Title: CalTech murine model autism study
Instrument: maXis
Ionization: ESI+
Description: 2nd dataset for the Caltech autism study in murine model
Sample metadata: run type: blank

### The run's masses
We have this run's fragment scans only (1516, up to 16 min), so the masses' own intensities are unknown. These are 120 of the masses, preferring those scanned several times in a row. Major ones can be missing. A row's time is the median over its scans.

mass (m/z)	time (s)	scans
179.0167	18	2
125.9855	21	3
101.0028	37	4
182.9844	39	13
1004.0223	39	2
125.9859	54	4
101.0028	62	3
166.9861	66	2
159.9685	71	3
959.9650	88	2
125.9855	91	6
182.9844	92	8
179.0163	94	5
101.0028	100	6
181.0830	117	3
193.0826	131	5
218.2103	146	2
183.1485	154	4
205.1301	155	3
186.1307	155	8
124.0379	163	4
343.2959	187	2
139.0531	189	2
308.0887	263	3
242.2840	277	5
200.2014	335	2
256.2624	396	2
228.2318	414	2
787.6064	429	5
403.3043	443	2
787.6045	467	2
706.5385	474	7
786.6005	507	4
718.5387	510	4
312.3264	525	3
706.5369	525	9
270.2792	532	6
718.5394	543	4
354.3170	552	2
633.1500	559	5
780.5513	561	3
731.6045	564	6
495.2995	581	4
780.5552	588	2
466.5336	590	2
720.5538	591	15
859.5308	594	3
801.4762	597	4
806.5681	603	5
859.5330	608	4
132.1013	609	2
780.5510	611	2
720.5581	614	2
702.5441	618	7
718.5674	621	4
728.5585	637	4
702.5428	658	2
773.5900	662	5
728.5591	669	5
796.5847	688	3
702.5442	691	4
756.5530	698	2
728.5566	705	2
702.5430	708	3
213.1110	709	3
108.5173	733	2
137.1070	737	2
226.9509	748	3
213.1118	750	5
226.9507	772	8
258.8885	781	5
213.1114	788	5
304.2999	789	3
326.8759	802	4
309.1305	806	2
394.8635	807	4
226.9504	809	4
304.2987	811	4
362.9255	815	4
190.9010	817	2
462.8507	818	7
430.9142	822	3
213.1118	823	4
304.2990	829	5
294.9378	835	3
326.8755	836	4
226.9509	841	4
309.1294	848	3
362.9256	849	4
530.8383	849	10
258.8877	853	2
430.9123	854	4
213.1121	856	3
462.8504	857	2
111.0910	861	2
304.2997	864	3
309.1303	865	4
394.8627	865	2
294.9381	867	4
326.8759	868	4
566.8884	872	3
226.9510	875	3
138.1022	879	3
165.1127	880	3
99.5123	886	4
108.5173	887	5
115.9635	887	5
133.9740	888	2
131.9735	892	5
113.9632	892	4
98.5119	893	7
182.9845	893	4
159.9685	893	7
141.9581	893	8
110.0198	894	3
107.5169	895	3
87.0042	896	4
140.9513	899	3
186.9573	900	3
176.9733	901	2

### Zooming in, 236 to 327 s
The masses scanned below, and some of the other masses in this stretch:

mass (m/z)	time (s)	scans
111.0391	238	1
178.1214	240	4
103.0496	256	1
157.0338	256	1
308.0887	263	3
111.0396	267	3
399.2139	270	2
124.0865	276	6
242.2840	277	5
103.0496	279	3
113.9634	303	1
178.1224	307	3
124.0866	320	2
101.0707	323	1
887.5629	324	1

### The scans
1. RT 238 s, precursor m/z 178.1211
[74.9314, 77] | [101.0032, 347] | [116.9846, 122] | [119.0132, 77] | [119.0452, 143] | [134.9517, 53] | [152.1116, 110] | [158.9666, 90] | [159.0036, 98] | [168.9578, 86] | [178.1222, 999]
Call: Tentative composition C11H16NO+. A better scan would help confirm this.

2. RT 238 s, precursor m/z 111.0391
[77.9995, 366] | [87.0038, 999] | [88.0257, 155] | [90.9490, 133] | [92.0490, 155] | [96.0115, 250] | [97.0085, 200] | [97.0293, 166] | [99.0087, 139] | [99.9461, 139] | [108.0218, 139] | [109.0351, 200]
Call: Formula: undetermined. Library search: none.

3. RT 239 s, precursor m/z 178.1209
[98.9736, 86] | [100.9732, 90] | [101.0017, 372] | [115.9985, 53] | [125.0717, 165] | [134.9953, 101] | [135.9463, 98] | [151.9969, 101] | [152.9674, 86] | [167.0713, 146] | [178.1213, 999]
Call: Tentative composition C11H16NO+. A better scan would help confirm this.

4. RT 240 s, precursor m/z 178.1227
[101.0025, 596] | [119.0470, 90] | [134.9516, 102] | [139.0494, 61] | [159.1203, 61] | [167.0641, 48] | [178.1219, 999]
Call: Composition C11H16NO+; not identified further. A better scan would help confirm this.

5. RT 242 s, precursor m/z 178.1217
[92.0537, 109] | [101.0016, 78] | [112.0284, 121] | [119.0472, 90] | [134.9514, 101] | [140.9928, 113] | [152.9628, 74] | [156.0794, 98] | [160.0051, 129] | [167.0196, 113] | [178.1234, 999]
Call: Composition C11H16NO+; not identified further. A better scan would help confirm this.

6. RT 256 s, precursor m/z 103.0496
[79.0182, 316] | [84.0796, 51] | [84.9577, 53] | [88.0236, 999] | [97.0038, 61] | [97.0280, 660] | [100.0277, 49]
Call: Tentative composition C3H7N2O2+. A better scan would help confirm this. Some main peaks are unassigned, so the spectrum may be mixed.

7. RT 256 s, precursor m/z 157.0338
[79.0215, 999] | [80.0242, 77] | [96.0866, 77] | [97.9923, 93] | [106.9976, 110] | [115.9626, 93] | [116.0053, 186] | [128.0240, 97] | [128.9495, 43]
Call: Composition C4H13O2S2+; not identified further.
Fragment ions: 106.9976: C3H7S2+; 79.0215: C2H7OS+ (loss of C2H6OS)

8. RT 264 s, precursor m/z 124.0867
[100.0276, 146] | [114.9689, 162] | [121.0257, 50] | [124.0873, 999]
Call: Ion C6H10N3+, likely [M+H]+ of C6H9N3; structure open.

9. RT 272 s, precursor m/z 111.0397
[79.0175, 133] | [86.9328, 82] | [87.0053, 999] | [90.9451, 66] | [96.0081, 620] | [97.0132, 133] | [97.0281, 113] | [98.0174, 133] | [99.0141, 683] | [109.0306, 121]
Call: Formula: undetermined. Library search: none.

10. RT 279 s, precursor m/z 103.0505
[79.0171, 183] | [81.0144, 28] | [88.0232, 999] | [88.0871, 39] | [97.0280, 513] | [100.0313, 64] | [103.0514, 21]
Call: Tentative composition C3H7N2O2+. Some main peaks are unassigned, so the spectrum may be mixed.

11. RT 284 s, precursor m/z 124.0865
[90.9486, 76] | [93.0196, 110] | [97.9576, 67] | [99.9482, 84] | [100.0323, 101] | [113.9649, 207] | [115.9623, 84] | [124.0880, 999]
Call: Tentative composition C6H10N3+. A better scan would help confirm this.

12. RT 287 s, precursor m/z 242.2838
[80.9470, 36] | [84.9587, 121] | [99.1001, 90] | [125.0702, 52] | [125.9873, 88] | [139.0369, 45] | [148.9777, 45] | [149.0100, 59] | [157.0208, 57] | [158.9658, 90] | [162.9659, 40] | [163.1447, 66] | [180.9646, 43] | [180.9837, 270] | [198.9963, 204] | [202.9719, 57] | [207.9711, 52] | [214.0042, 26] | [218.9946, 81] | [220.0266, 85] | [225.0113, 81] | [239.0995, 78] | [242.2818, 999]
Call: Tentative composition C16H36N+.

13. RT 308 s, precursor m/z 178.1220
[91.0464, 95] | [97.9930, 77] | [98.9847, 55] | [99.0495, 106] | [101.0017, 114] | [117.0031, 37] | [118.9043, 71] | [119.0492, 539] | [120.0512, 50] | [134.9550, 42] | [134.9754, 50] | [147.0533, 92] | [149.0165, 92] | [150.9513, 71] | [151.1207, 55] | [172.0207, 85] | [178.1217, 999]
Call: Tentative composition C11H16NO+.

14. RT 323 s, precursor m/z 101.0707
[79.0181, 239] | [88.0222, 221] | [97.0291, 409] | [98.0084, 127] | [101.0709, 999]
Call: Tentative composition C4H9N2O+. A better scan would help confirm this.

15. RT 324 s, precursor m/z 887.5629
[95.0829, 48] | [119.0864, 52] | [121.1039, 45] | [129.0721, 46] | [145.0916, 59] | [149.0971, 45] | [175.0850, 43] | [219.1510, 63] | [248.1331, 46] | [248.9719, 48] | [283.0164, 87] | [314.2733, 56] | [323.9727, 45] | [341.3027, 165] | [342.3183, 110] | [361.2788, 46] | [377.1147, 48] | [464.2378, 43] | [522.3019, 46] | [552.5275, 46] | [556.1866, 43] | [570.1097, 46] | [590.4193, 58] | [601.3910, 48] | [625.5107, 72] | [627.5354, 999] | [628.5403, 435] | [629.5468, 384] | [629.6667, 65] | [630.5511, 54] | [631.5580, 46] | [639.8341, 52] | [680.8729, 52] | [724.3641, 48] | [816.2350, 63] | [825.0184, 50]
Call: Probably PI 38:4, C47H83O13P, as [M+H]+.
Fragment ions: 629.5468: C41H73O4+; 627.5354: C41H71O4+; 601.3910: C32H57O10+; 341.3027: C21H41O3+; 283.0164: C15H8O4P+; 149.0971: C10H13O+; 119.0864: C9H11+

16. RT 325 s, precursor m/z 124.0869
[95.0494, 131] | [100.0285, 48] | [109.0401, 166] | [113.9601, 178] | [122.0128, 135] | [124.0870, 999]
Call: Tentative composition C6H10N3+.

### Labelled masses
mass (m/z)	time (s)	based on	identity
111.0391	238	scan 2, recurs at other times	unlabelled (perhaps background, or a peak's tail)
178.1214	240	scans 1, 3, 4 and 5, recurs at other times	tentatively C11H16NO+ (perhaps background, or a peak's tail)
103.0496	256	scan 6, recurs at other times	tentatively C3H7N2O2+ (the spectrum may be mixed) (perhaps background, or a peak's tail)
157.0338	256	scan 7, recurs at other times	C4H13O2S2+ (perhaps background, or a peak's tail)
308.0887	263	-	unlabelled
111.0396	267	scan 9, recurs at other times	unlabelled (perhaps background, or a peak's tail)
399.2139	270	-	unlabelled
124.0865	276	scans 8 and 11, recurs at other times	probably C6H9N3 [M+H]+ (perhaps background, or a peak's tail)
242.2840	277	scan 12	tentatively C16H36N+
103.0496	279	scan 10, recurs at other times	tentatively C3H7N2O2+ (the spectrum may be mixed) (perhaps background, or a peak's tail)
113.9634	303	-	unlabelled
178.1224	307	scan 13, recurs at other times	tentatively C11H16NO+ (perhaps background, or a peak's tail)
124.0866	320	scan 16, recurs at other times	tentatively C6H10N3+ (perhaps background, or a peak's tail)
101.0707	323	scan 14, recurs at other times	tentatively C4H9N2O+ (perhaps background, or a peak's tail)
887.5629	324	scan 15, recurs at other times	likely PI 38:4, C47H83O13P [M+H]+ (perhaps background, or a peak's tail)